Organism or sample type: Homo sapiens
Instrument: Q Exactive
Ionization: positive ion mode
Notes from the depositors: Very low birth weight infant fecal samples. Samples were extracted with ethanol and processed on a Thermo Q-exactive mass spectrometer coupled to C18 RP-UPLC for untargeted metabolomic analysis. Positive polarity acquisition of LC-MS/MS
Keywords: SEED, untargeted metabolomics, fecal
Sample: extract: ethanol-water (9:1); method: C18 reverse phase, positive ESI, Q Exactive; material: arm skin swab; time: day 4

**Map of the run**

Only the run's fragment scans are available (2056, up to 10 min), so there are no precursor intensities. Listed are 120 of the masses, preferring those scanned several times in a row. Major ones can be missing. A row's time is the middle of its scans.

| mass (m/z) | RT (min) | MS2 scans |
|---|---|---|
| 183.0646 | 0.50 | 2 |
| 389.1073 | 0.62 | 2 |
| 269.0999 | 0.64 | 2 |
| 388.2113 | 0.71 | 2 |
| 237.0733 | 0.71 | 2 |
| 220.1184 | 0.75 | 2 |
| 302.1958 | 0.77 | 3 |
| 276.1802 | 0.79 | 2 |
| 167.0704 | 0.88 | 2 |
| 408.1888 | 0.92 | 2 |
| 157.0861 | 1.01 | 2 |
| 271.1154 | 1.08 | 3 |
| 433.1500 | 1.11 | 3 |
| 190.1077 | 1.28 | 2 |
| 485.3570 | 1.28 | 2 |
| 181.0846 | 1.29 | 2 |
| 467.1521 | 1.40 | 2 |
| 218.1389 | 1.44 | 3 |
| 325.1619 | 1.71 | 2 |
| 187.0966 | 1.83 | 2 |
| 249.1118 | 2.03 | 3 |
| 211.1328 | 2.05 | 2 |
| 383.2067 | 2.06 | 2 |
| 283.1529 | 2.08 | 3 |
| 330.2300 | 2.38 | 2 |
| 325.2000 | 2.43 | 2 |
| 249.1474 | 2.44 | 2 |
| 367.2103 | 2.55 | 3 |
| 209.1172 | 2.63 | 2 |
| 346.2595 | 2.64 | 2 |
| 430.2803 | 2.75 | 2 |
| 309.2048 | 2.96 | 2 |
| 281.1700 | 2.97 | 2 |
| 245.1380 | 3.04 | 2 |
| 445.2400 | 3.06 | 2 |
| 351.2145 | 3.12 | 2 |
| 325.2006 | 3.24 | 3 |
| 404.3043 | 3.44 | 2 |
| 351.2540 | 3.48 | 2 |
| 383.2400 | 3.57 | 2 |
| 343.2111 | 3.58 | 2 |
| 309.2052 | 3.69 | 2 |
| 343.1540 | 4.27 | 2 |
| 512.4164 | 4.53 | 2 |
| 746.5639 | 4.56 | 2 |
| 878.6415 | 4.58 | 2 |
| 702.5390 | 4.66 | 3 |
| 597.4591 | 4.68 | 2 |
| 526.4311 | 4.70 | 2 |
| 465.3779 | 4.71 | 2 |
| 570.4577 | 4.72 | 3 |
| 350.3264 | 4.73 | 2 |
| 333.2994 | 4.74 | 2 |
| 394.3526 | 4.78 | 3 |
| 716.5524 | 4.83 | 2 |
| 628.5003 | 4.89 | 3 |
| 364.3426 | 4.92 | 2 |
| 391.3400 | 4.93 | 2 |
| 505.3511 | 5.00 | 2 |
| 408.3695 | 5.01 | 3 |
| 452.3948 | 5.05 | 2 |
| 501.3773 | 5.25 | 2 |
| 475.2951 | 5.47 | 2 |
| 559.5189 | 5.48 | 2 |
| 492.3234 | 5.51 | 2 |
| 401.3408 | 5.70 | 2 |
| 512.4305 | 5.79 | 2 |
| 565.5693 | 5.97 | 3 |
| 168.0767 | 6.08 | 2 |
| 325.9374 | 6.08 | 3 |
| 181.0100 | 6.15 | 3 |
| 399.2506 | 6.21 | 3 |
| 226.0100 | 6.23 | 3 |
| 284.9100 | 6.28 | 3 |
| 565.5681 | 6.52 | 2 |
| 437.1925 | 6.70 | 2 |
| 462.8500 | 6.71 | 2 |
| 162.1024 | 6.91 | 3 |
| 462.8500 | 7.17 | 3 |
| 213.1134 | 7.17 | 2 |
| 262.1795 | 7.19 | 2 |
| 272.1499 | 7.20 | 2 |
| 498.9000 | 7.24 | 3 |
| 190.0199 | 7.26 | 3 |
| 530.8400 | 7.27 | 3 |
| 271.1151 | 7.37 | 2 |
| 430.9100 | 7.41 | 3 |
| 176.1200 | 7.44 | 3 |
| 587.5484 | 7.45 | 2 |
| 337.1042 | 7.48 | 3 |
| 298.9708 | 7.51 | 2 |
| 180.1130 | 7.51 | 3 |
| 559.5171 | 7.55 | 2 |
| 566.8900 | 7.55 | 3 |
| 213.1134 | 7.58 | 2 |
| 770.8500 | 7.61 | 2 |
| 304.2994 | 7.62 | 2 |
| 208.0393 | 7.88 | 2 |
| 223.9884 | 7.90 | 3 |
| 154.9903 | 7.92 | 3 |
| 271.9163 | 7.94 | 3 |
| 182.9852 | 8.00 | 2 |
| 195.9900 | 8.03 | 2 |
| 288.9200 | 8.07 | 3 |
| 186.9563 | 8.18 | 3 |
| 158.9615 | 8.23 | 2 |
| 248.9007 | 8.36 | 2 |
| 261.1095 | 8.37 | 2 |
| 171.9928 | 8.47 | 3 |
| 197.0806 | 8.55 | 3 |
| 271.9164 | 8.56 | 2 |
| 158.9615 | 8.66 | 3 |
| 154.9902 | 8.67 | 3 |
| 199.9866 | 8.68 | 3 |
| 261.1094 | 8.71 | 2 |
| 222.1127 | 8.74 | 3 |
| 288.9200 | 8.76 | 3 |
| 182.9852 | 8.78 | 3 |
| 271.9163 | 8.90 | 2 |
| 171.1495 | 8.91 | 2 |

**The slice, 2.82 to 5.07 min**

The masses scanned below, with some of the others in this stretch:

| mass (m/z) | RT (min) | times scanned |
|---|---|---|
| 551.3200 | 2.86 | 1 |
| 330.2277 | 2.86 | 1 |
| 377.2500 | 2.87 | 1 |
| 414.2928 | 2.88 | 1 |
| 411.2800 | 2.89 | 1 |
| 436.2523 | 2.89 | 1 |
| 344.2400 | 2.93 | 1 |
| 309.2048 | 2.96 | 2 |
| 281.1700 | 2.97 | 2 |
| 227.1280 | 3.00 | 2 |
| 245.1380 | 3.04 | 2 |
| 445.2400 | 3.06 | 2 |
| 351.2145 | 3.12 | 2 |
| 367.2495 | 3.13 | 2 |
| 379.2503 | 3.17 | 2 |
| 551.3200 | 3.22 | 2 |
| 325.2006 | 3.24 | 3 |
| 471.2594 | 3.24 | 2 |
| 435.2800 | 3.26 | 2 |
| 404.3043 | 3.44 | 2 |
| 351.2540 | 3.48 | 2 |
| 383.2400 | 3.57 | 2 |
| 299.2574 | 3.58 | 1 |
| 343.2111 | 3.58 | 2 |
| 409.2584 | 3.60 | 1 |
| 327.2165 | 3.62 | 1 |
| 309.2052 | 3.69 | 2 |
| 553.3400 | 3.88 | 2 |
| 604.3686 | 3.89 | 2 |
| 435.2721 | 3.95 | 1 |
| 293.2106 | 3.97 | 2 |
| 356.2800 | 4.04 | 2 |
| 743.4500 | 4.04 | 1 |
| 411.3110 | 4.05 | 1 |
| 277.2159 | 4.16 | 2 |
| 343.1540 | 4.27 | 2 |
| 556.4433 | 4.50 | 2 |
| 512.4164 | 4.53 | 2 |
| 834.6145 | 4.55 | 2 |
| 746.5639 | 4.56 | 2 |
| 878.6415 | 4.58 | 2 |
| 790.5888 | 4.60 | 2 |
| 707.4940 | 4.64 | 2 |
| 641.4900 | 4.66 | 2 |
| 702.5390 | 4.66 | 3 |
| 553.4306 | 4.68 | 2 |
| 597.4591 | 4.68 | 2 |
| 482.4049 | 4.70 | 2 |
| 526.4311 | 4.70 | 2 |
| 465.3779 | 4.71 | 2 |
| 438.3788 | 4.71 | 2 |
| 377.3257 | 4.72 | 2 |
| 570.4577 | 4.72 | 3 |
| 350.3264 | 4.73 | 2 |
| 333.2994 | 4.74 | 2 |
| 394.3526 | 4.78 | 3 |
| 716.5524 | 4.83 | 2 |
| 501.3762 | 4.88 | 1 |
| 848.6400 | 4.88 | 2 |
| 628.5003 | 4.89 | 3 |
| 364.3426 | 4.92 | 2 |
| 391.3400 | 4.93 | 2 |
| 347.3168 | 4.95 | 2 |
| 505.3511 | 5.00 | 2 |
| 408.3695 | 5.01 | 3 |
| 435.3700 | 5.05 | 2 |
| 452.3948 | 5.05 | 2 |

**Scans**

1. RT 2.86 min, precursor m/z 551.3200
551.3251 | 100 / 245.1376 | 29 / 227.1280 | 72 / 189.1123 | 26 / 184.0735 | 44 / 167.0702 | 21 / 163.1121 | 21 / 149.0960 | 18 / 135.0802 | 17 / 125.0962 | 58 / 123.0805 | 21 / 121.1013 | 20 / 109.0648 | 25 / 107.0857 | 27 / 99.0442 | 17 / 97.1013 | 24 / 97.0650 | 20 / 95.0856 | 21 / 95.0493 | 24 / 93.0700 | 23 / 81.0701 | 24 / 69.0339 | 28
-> By mass alone: 107.0857 C8H11+, 97.1013 C7H13+, 95.0856 C7H11+, 93.0700 C7H9+, 81.0701 C6H9+.

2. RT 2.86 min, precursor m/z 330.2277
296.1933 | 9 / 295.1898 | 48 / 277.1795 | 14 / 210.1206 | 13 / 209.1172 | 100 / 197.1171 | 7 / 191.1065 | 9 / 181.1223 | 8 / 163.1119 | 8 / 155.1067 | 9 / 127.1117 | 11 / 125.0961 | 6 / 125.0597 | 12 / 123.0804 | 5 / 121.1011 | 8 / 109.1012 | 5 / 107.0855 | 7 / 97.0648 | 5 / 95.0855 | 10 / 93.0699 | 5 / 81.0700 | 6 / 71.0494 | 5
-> Ion C17H32NO5+, likely [M+NH4]+ of C17H28O5; structure open. Much of the strong signal is not assigned to this ion.

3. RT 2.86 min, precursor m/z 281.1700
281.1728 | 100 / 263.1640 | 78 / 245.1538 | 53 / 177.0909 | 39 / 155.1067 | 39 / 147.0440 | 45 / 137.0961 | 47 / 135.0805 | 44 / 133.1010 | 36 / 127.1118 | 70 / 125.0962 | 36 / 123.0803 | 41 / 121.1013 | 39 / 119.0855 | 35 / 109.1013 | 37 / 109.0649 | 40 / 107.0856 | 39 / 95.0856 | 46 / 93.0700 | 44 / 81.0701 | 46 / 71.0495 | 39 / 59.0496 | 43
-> Ion formula probably C14H26NaO4+. This scan alone may not settle the call. (p = 0.60).
Peak assignments:
  m/z 59.0496 C3H7O+
  m/z 71.0495 C4H7O+
  m/z 81.0701 C6H9+
  m/z 93.0700 C7H9+
  m/z 95.0856 C7H11+ (C7H15NaO4 lost)
  m/z 107.0856 C8H11+
  m/z 109.0649 C7H9O+
  m/z 109.1013 C8H13+ (C6H13NaO4 lost)
  m/z 119.0855 C9H11+
  m/z 127.1118 C8H15O+ (C6H11NaO3 lost)
  m/z 133.1010 C10H13+
  m/z 135.0805 C9H11O+
  m/z 137.0961 C9H13O+
  m/z 155.1067 C9H15O2+ (C5H11NaO2 lost)
  m/z 281.1728 precursor

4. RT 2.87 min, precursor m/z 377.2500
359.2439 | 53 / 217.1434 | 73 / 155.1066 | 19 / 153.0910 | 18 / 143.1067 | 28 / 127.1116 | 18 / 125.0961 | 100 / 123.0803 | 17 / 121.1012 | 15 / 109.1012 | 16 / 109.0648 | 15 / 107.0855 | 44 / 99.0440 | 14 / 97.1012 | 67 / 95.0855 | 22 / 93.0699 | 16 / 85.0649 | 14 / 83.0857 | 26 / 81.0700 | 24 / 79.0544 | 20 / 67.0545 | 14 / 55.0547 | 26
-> Ion formula probably C19H37O7+.
Peak assignments:
  m/z 55.0547 C4H7+
  m/z 67.0545 C5H7+
  m/z 79.0544 C6H7+
  m/z 81.0700 C6H9+
  m/z 83.0857 C6H11+
  m/z 85.0649 C5H9O+
  m/z 93.0699 C7H9+
  m/z 95.0855 C7H11+
  m/z 97.1012 C7H13+
  m/z 99.0440 C5H7O2+
  m/z 107.0855 C8H11+
  m/z 109.0648 C7H9O+
  m/z 109.1012 C8H13+
  m/z 127.1116 C8H15O+
  m/z 143.1067 C8H15O2+
  m/z 153.0910 C9H13O2+
  m/z 155.1066 C9H15O2+
  m/z 217.1434 C11H21O4+ (C8H16O3 lost)
  m/z 359.2439 C19H35O6+ (H2O lost)

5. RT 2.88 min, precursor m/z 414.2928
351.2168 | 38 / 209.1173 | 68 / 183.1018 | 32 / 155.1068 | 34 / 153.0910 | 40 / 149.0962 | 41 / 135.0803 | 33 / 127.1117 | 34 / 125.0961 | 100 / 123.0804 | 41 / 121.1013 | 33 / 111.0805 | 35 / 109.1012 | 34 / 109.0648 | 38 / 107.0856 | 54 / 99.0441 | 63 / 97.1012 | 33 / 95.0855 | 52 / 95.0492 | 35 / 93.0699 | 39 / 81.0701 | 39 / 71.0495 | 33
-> By mass alone: 109.1012 C8H13+, 107.0856 C8H11+, 97.1012 C7H13+, 95.0855 C7H11+, 93.0699 C7H9+, 81.0701 C6H9+.

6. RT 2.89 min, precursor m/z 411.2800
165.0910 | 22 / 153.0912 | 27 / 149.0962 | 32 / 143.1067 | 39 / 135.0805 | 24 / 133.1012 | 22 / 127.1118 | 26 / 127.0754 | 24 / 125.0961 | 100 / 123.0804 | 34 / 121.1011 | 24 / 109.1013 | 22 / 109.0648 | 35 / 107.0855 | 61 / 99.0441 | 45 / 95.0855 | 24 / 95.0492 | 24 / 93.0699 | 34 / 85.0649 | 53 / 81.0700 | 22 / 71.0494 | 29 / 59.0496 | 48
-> By mass alone: 133.1012 C10H13+, 109.1013 C8H13+, 107.0855 C8H11+, 95.0855 C7H11+, 93.0699 C7H9+, 81.0700 C6H9+, 59.0496 C3H7O+.

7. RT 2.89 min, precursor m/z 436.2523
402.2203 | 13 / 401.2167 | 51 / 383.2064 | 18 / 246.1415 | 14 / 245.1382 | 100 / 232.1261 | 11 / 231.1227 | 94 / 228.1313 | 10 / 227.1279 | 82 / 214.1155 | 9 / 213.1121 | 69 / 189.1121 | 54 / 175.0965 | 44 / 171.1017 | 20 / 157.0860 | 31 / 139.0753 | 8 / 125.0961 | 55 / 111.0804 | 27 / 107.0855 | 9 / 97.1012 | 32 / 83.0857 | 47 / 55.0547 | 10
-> Ion formula probably C20H38NO9+.
Peak assignments:
  m/z 55.0547 C4H7+
  m/z 83.0857 C6H11+
  m/z 97.1012 C7H13+
  m/z 107.0855 C8H11+
  m/z 111.0804 C7H11O+
  m/z 139.0753 C8H11O2+
  m/z 157.0860 C8H13O3+
  m/z 171.1017 C9H15O3+
  m/z 175.0965 C8H15O4+
  m/z 189.1121 C9H17O4+
  m/z 213.1121 C11H17O4+
  m/z 227.1279 C12H19O4+
  m/z 231.1227 C11H19O5+
  m/z 245.1382 C12H21O5+ (C8H17NO4 lost)
  m/z 383.2064 C20H31O7+ (2 H2O + NH3 lost)
  m/z 401.2167 C20H33O8+ (H2O + NH3 lost)

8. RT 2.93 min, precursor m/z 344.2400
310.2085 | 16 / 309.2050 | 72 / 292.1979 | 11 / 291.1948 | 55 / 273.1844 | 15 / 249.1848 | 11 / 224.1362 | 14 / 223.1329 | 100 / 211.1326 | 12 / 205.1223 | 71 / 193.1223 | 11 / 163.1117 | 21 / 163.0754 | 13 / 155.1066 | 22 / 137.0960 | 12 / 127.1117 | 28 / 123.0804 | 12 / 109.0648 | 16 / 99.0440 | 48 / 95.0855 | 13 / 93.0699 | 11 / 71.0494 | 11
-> By mass alone: 95.0855 C7H11+, 93.0699 C7H9+.

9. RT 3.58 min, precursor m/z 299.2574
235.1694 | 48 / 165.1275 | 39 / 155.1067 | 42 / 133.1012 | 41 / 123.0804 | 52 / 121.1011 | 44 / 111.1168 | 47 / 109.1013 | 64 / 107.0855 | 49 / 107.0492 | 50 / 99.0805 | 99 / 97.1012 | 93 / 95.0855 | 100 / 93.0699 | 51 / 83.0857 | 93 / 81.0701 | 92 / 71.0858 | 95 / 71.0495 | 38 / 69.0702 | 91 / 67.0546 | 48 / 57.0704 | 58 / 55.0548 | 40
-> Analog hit: FA 18:3;O | [M+H]+ | delta +4.0313 | +H4. (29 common, 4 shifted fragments) Ion C18H35O3+, neutral C18H34O3. The scaffold is a hypothesis.
Peak assignments:
  m/z 55.0548 C4H7+
  m/z 57.0704 C4H9+
  m/z 67.0546 C5H7+
  m/z 69.0702 C5H9+
  m/z 71.0495 C4H7O+
  m/z 71.0858 C5H11+
  m/z 81.0701 C6H9+
  m/z 83.0857 C6H11+
  m/z 93.0699 C7H9+
  m/z 95.0855 C7H11+
  m/z 97.1012 C7H13+
  m/z 99.0805 C6H11O+
  m/z 107.0492 C7H7O+
  m/z 107.0855 C8H11+
  m/z 109.1013 C8H13+ (C10H22O3 lost)
  m/z 111.1168 C8H15+ (C10H20O3 lost)
  m/z 133.1012 C10H13+

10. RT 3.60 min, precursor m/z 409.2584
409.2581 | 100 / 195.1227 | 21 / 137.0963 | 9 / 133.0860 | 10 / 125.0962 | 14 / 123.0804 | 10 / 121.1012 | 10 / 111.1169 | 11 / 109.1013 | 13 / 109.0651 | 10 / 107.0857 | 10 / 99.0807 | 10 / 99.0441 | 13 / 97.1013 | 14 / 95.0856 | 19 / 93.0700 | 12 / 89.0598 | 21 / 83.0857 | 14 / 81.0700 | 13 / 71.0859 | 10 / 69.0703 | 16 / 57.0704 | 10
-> C23H37O6+ fits the precursor's mass; [M+H]+ of C23H36O6. Structure not assigned.
Peak assignments:
  m/z 57.0704 C4H9+
  m/z 69.0703 C5H9+
  m/z 71.0859 C5H11+
  m/z 81.0700 C6H9+
  m/z 83.0857 C6H11+
  m/z 93.0700 C7H9+
  m/z 95.0856 C7H11+
  m/z 97.1013 C7H13+
  m/z 99.0441 C5H7O2+
  m/z 99.0807 C6H11O+
  m/z 107.0857 C8H11+
  m/z 109.0651 C7H9O+
  m/z 109.1013 C8H13+
  m/z 111.1169 C8H15+
  m/z 137.0963 C9H13O+
  m/z 195.1227 C8H19O5+
  m/z 409.2581 precursor

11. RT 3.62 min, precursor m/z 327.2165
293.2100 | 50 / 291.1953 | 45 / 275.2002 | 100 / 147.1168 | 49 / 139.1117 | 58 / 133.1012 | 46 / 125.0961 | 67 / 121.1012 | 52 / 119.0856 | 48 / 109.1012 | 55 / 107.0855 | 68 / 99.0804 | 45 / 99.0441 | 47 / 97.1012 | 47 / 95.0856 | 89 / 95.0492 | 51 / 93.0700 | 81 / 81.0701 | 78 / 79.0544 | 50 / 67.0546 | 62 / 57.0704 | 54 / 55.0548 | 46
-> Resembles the [M+H-H2O]+ spectrum of FA 18:3;O2 (m/z 293.2111); the precursor differs by +H2O2. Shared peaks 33, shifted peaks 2. Ion formula C18H31O5+. The formula is firmer than the structure.
Peak assignments:
  m/z 55.0548 C4H7+
  m/z 67.0546 C5H7+
  m/z 79.0544 C6H7+
  m/z 81.0701 C6H9+
  m/z 93.0700 C7H9+
  m/z 95.0492 C6H7O+
  m/z 95.0856 C7H11+
  m/z 97.1012 C7H13+
  m/z 107.0855 C8H11+
  m/z 109.1012 C8H13+
  m/z 119.0856 C9H11+
  m/z 133.1012 C10H13+ (C8H18O5 lost)
  m/z 147.1168 C11H15+ (C7H16O5 lost)

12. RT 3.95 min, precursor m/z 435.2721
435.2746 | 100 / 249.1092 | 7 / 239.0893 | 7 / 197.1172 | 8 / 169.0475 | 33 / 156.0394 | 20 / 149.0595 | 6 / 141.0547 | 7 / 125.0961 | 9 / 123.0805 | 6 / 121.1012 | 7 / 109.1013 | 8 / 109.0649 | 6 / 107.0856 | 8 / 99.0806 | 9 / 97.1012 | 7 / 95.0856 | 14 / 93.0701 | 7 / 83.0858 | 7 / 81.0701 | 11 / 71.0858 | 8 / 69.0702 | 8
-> Composition C23H40NaO6+; not identified further. Another ion of the same compound would help confirm this. (p = 0.90).
Peak assignments:
  m/z 69.0702 C5H9+
  m/z 71.0858 C5H11+
  m/z 81.0701 C6H9+
  m/z 83.0858 C6H11+
  m/z 93.0701 C7H9+
  m/z 95.0856 C7H11+
  m/z 97.1012 C7H13+
  m/z 99.0806 C6H11O+
  m/z 107.0856 C8H11+
  m/z 109.0649 C7H9O+
  m/z 109.1013 C8H13+
  m/z 141.0547 C7H9O3+
  m/z 149.0595 C9H9O2+
  m/z 169.0475 C6H10NaO4+
  m/z 197.1172 C11H17O3+
  m/z 239.0893 C10H16NaO5+ (C13H24O lost)
  m/z 249.1092 C12H18NaO4+ (C11H22O2 lost)
  m/z 435.2746 precursor

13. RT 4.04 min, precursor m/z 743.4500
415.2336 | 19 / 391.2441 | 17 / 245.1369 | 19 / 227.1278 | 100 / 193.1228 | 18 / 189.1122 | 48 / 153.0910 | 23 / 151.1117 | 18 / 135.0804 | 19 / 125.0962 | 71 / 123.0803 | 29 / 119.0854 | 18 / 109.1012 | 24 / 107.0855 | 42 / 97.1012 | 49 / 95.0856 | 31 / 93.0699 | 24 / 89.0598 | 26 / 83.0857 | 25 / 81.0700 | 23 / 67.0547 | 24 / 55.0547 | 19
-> By mass alone: 119.0854 C9H11+, 109.1012 C8H13+, 107.0855 C8H11+, 97.1012 C7H13+, 95.0856 C7H11+, 93.0699 C7H9+, 89.0598 C4H9O2+, 83.0857 C6H11+, 81.0700 C6H9+, 67.0547 C5H7+, 55.0547 C4H7+.

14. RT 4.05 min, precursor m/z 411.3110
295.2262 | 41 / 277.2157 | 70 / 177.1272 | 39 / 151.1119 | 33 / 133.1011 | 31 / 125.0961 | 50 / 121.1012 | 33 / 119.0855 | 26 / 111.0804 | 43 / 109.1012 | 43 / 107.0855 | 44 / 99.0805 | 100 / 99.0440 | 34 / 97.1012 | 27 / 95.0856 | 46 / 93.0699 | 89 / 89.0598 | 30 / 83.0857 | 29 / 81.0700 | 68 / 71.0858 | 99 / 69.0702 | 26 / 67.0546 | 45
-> Level 4: C24H42O5 | [M+H]+.
Peak assignments:
  m/z 67.0546 C5H7+
  m/z 69.0702 C5H9+
  m/z 71.0858 C5H11+
  m/z 81.0700 C6H9+
  m/z 83.0857 C6H11+
  m/z 93.0699 C7H9+
  m/z 95.0856 C7H11+
  m/z 97.1012 C7H13+
  m/z 99.0440 C5H7O2+
  m/z 99.0805 C6H11O+
  m/z 107.0855 C8H11+
  m/z 109.1012 C8H13+
  m/z 111.0804 C7H11O+
  m/z 119.0855 C9H11+
  m/z 133.1011 C10H13+
  m/z 151.1119 C10H15O+
  m/z 177.1272 C12H17O+
  m/z 277.2157 C18H29O2+ (C6H14O3 lost)
  m/z 295.2262 C18H31O3+ (C6H12O2 lost)

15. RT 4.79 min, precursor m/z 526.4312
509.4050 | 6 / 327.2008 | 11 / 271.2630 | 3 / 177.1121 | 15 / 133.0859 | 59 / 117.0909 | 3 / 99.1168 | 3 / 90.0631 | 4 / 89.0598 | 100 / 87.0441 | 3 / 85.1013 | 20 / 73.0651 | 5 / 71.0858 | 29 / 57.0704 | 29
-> [M+NH4]+ of C27H56O8; a weak lead is CCCCCCCCCCCCCOCCOCCOCCOCCOCCOCCOCCO or something close to it. (p = 0.69).
Peak assignments:
  m/z 57.0704 C4H9+
  m/z 71.0858 C5H11+
  m/z 73.0651 C4H9O+
  m/z 85.1013 C6H13+
  m/z 327.2008 C14H31O8+ (C13H29N lost)
  m/z 509.4050 C27H57O8+ (NH3 lost)

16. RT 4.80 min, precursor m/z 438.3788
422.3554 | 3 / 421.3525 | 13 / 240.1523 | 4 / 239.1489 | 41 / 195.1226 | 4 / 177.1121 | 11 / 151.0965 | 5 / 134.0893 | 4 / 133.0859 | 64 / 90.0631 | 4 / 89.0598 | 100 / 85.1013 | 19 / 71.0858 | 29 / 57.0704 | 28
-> Ion C23H52NO6+, likely [M+NH4]+ of C23H48O6; structure open. (p = 0.90).
Peak assignments:
  m/z 57.0704 C4H9+
  m/z 71.0858 C5H11+
  m/z 85.1013 C6H13+
  m/z 151.0965 C6H15O4+
  m/z 195.1226 C8H19O5+
  m/z 239.1489 C10H23O6+ (C13H29N lost)
  m/z 421.3525 C23H49O6+ (NH3 lost)

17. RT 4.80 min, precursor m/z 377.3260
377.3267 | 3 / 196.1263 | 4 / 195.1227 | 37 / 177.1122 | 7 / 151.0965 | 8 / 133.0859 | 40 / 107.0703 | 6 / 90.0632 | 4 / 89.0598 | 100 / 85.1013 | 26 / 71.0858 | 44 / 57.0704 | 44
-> [M+H]+ of C21H44O5; a weak lead is 2-[2-[2-(2-tridecoxyethoxy)ethoxy]ethoxy]ethanol, CCCCCCCCCCCCCOCCOCCOCCOCCO or something close to it. (p = 0.58).
Peak assignments:
  m/z 57.0704 C4H9+
  m/z 71.0858 C5H11+
  m/z 85.1013 C6H13+
  m/z 107.0703 C4H11O3+
  m/z 151.0965 C6H15O4+
  m/z 195.1227 C8H19O5+ (C13H26 lost)
  m/z 377.3267 precursor

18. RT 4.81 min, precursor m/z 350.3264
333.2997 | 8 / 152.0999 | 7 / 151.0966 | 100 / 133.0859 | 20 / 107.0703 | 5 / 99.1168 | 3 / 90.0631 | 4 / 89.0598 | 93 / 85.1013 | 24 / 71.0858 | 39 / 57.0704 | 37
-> [M+NH4]+ of C19H40O4; a weak lead is 2-[2-(2-tridecoxyethoxy)ethoxy]ethanol, CCCCCCCCCCCCCOCCOCCOCCO or something close to it. (p = 0.59).
Peak assignments:
  m/z 57.0704 C4H9+
  m/z 71.0858 C5H11+
  m/z 85.1013 C6H13+
  m/z 107.0703 C4H11O3+
  m/z 151.0966 C6H15O4+ (C13H29N lost)
  m/z 333.2997 C19H41O4+ (NH3 lost)

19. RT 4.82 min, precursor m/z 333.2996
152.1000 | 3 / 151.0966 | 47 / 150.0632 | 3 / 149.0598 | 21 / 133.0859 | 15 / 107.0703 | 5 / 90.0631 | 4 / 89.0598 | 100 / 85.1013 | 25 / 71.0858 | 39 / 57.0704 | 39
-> Comes out with scan 18, and the two masses fit one molecule, C19H40O4, as [M+NH4]+ there and [M+H]+ here. [M+H]+ of C19H40O4; a weak lead is 2-[2-(2-tridecoxyethoxy)ethoxy]ethanol, CCCCCCCCCCCCCOCCOCCOCCO or something close to it. (p = 0.65). Class: Organooxygen compounds.
Peak assignments:
  m/z 57.0704 C4H9+
  m/z 71.0858 C5H11+
  m/z 85.1013 C6H13+
  m/z 107.0703 C4H11O3+
  m/z 151.0966 C6H15O4+ (C13H26 lost)

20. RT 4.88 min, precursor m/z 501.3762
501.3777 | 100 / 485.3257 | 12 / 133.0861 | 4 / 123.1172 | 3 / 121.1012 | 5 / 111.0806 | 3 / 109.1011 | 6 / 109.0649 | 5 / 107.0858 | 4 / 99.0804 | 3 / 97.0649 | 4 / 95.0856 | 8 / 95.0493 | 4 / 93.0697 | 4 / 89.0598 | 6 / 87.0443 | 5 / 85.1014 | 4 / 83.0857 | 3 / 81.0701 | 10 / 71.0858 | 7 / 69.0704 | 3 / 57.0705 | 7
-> Ion formula probably C26H54NaO7+. Another ion of the same compound would help confirm this. (p = 0.86).
Peak assignments:
  m/z 57.0705 C4H9+
  m/z 69.0704 C5H9+
  m/z 71.0858 C5H11+
  m/z 81.0701 C6H9+
  m/z 83.0857 C6H11+
  m/z 85.1014 C6H13+
  m/z 87.0443 C4H7O2+
  m/z 93.0697 C7H9+
  m/z 95.0493 C6H7O+
  m/z 95.0856 C7H11+
  m/z 97.0649 C6H9O+
  m/z 99.0804 C6H11O+
  m/z 107.0858 C8H11+
  m/z 109.0649 C7H9O+
  m/z 109.1011 C8H13+
  m/z 111.0806 C7H11O+
  m/z 123.1172 C9H15+
  m/z 501.3777 precursor

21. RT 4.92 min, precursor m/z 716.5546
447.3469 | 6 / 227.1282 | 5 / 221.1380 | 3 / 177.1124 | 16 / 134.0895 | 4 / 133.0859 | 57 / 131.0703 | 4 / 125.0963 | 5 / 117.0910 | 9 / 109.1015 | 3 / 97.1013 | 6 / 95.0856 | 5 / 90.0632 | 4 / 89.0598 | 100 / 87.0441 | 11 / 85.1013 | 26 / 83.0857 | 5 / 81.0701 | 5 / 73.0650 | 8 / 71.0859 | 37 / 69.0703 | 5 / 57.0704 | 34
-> [M+NH4]+ of C36H74O12; a weak lead is CCCCCCCCCCCCCCOCCOCCOCCOCCOCCOCCOCCOCCOCCOCCOCCO or something close to it. (p = 0.55). Class: Organooxygen compounds.
Peak assignments:
  m/z 57.0704 C4H9+
  m/z 69.0703 C5H9+
  m/z 71.0859 C5H11+
  m/z 73.0650 C4H9O+
  m/z 81.0701 C6H9+
  m/z 83.0857 C6H11+
  m/z 85.1013 C6H13+
  m/z 87.0441 C4H7O2+
  m/z 89.0598 C4H9O2+
  m/z 95.0856 C7H11+
  m/z 97.1013 C7H13+
  m/z 117.0910 C6H13O2+
  m/z 133.0859 C6H13O3+
  m/z 177.1124 C8H17O4+
  m/z 227.1282 C12H19O4+

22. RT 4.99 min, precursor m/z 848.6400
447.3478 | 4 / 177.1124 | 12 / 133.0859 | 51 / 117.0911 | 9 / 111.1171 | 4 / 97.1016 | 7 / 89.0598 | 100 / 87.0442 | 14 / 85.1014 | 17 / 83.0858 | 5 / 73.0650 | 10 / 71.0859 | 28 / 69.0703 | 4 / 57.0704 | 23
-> By mass alone: 97.1016 C7H13+, 89.0598 C4H9O2+, 87.0442 C4H7O2+, 85.1014 C6H13+, 71.0859 C5H11+, 57.0704 C4H9+.

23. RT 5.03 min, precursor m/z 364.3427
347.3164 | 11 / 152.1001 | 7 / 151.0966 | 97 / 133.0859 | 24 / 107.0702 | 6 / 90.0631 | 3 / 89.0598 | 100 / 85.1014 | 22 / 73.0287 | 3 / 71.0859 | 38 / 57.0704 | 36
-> [M+NH4]+ of C20H42O4; probably 2-[2-(2-tetradecoxyethoxy)ethoxy]ethanol, CCCCCCCCCCCCCCOCCOCCOCCO or a near isomer. (p = 0.70).
Peak assignments:
  m/z 57.0704 C4H9+
  m/z 71.0859 C5H11+
  m/z 85.1014 C6H13+
  m/z 107.0702 C4H11O3+
  m/z 151.0966 C6H15O4+
  m/z 347.3164 C20H43O4+ (NH3 lost)

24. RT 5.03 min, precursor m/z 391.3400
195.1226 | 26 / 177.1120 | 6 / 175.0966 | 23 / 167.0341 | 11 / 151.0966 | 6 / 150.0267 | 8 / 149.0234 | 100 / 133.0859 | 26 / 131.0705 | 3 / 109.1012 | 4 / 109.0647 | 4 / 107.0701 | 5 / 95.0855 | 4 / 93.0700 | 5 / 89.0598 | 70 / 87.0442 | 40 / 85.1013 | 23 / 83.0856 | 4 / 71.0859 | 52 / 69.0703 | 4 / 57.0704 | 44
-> Ion C22H47O5+, likely [M+H]+ of C22H46O5; structure open. (p = 0.96).
Peak assignments:
  m/z 57.0704 C4H9+
  m/z 69.0703 C5H9+
  m/z 71.0859 C5H11+
  m/z 85.1013 C6H13+
  m/z 87.0442 C4H7O2+
  m/z 93.0700 C7H9+
  m/z 95.0855 C7H11+
  m/z 107.0701 C4H11O3+
  m/z 151.0966 C6H15O4+
  m/z 175.0966 C8H15O4+
  m/z 195.1226 C8H19O5+ (C14H28 lost)
Candidates for C22H46O5 [M+H]+, with the chance of each:
  2-[2-[2-(2-tetradecoxyethoxy)ethoxy]ethoxy]ethanol, CCCCCCCCCCCCCCOCCOCCOCCOCCO 0.46
  none of these 0.54

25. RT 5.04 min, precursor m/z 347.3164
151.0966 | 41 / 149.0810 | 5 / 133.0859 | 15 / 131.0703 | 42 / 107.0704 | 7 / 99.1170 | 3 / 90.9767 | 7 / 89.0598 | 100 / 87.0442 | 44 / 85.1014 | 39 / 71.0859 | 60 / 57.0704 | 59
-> Comes out with scan 23, and the two masses fit one molecule, C20H42O4, as [M+NH4]+ there and [M+H]+ here. [M+H]+ of C20H42O4; a weak lead is 2-[2-(2-tetradecoxyethoxy)ethoxy]ethanol, CCCCCCCCCCCCCCOCCOCCOCCO or something close to it. (p = 0.69).
Peak assignments:
  m/z 57.0704 C4H9+
  m/z 71.0859 C5H11+
  m/z 85.1014 C6H13+
  m/z 87.0442 C4H7O2+
  m/z 107.0704 C4H11O3+
  m/z 131.0703 C6H11O3+
  m/z 149.0810 C6H13O4+ (C14H30 lost)
  m/z 151.0966 C6H15O4+ (C14H28 lost)

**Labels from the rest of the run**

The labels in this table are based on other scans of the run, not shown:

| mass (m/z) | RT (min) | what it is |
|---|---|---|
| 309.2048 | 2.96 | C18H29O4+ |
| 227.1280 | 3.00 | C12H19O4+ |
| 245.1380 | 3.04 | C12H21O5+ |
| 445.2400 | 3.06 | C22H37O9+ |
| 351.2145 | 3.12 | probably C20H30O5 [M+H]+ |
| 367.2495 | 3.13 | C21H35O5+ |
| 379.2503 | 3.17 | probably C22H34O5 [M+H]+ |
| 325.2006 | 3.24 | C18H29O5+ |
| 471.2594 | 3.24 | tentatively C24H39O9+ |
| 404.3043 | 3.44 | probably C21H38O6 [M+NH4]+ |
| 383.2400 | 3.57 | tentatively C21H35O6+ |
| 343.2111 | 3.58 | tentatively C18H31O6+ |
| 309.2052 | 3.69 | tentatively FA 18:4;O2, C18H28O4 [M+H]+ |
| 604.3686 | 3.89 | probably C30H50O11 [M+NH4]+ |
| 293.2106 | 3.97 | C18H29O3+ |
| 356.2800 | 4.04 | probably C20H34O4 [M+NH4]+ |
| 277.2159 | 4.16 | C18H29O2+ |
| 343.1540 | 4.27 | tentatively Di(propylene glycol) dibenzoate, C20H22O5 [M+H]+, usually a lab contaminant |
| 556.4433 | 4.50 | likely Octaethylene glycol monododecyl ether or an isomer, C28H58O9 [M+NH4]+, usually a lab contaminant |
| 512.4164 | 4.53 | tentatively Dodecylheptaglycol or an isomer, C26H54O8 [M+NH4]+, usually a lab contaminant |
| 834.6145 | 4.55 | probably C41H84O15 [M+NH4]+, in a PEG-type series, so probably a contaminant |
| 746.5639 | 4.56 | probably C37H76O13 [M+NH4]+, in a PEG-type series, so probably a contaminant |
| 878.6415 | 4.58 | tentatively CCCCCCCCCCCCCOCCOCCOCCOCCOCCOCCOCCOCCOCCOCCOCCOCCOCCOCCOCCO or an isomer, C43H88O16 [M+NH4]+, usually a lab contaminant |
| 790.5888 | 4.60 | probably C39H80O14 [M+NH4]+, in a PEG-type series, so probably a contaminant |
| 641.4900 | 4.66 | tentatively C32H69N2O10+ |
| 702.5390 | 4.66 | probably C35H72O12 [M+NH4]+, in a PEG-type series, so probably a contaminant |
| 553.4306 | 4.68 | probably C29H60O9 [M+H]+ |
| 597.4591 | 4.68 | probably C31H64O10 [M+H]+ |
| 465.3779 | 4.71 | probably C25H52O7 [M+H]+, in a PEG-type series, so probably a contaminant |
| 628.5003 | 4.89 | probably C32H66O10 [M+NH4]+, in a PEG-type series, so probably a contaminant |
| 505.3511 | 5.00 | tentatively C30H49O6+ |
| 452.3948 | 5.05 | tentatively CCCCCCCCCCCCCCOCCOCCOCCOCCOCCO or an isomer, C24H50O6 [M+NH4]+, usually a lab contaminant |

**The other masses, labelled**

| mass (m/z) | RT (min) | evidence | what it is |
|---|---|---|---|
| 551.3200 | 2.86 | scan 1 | no label |
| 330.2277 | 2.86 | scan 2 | probably C17H28O5 [M+NH4]+ (the spectrum may be mixed) |
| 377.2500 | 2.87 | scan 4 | tentatively C19H37O7+ |
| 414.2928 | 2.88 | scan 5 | no label |
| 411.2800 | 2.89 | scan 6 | no label |
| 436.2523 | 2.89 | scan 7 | tentatively C20H38NO9+ |
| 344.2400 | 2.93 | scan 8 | no label |
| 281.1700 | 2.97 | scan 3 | tentatively C14H26NaO4+ |
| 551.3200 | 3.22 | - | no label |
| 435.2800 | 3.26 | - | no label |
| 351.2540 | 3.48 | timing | probably [M+H-2H2O]+ of the molecule that gives 404.3043 (C21H38O6) |
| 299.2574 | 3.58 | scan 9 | probably C18H34O3 [M+H]+ |
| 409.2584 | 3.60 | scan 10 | probably C23H36O6 [M+H]+ |
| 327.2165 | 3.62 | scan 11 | C18H31O5+ |
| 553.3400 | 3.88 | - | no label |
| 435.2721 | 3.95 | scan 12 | probably C23H40NaO6+ |
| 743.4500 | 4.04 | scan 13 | no label |
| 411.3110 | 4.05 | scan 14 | probably C24H42O5 [M+H]+ |
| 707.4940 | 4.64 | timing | probably [M+Na]+ of the molecule that gives 702.5390 (C35H72O12), in a PEG-type series, so probably a contaminant |
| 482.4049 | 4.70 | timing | probably [M+NH4]+ of the molecule that gives 465.3779 (C25H52O7), in a PEG-type series, so probably a contaminant |
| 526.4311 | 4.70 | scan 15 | tentatively CCCCCCCCCCCCCOCCOCCOCCOCCOCCOCCOCCO or an isomer, C27H56O8 [M+NH4]+, usually a lab contaminant |
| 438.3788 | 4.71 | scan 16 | probably C23H48O6 [M+NH4]+, in a PEG-type series, so probably a contaminant |
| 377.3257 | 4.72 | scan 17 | tentatively 2-[2-[2-(2-tridecoxyethoxy)ethoxy]ethoxy]ethanol or an isomer, C21H44O5 [M+H]+, usually a lab contaminant |
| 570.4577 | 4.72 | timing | probably [M+NH4]+ of the molecule that gives 553.4306 (C29H60O9) |
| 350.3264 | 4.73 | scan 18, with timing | probably [M+NH4]+ of the molecule that gives 333.2994 (tentatively 2-[2-(2-tridecoxyethoxy)ethoxy]ethanol or an isomer), usually a lab contaminant |
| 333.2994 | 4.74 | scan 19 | tentatively 2-[2-(2-tridecoxyethoxy)ethoxy]ethanol or an isomer, C19H40O4 [M+H]+, usually a lab contaminant |
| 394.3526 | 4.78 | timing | probably [M+NH4]+ of the molecule that gives 377.3257 (C21H44O5), usually a lab contaminant |
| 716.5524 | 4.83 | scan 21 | tentatively CCCCCCCCCCCCCCOCCOCCOCCOCCOCCOCCOCCOCCOCCOCCOCCO or an isomer, C36H74O12 [M+NH4]+, usually a lab contaminant |
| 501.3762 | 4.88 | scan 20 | tentatively C26H54NaO7+ |
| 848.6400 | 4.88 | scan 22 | no label |
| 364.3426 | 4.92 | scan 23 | likely 2-[2-(2-tetradecoxyethoxy)ethoxy]ethanol or an isomer, C20H42O4 [M+NH4]+, usually a lab contaminant |
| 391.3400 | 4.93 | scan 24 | probably C22H46O5 [M+H]+ |
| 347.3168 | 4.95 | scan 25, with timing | probably [M+H]+ of the molecule that gives 364.3426 (likely 2-[2-(2-tetradecoxyethoxy)ethoxy]ethanol or an isomer), usually a lab contaminant |
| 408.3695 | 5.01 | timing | probably [M+NH4]+ of the molecule that gives 391.3400 (C22H46O5) |
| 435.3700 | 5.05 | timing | probably [M+H]+ of the molecule that gives 452.3948 (tentatively CCCCCCCCCCCCCCOCCOCCOCCOCCOCCO or an isomer), usually a lab contaminant |

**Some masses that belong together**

- At 3.44 min, 2 masses probably come from one molecule, C21H38O6: 404.3043 [M+NH4]+ and 351.2540 [M+H-2H2O]+.
- At 4.66 min, 2 masses probably come from one molecule, C35H72O12, in a PEG-type series, so probably a contaminant: 702.5390 [M+NH4]+ and 707.4940 [M+Na]+.
- At 4.68 min, 2 masses probably come from one molecule, C29H60O9: 553.4306 [M+H]+ and 570.4577 [M+NH4]+.
- At 4.71 min, 2 masses probably come from one molecule, C25H52O7, in a PEG-type series, so probably a contaminant: 465.3779 [M+H]+ and 482.4049 [M+NH4]+.
- At 4.72 min, 2 masses probably come from one molecule, tentatively 2-[2-[2-(2-tridecoxyethoxy)ethoxy]ethoxy]ethanol or an isomer (C21H44O5), usually a lab contaminant: 377.3257 [M+H]+ and 394.3526 [M+NH4]+.
- At 4.74 min, 2 masses probably come from one molecule, tentatively 2-[2-(2-tridecoxyethoxy)ethoxy]ethanol or an isomer (C19H40O4), usually a lab contaminant: 333.2994 [M+H]+ and 350.3264 [M+NH4]+.
- At 4.92 min, 2 masses probably come from one molecule, likely 2-[2-(2-tetradecoxyethoxy)ethoxy]ethanol or an isomer (C20H42O4), usually a lab contaminant: 364.3426 [M+NH4]+ and 347.3168 [M+H]+.
- At 4.93 min, 2 masses probably come from one molecule, C22H46O5: 391.3400 [M+H]+ and 408.3695 [M+NH4]+.
- At 5.05 min, 2 masses probably come from one molecule, tentatively CCCCCCCCCCCCCCOCCOCCOCCOCCOCCO or an isomer (C24H50O6), usually a lab contaminant: 452.3948 [M+NH4]+ and 435.3700 [M+H]+.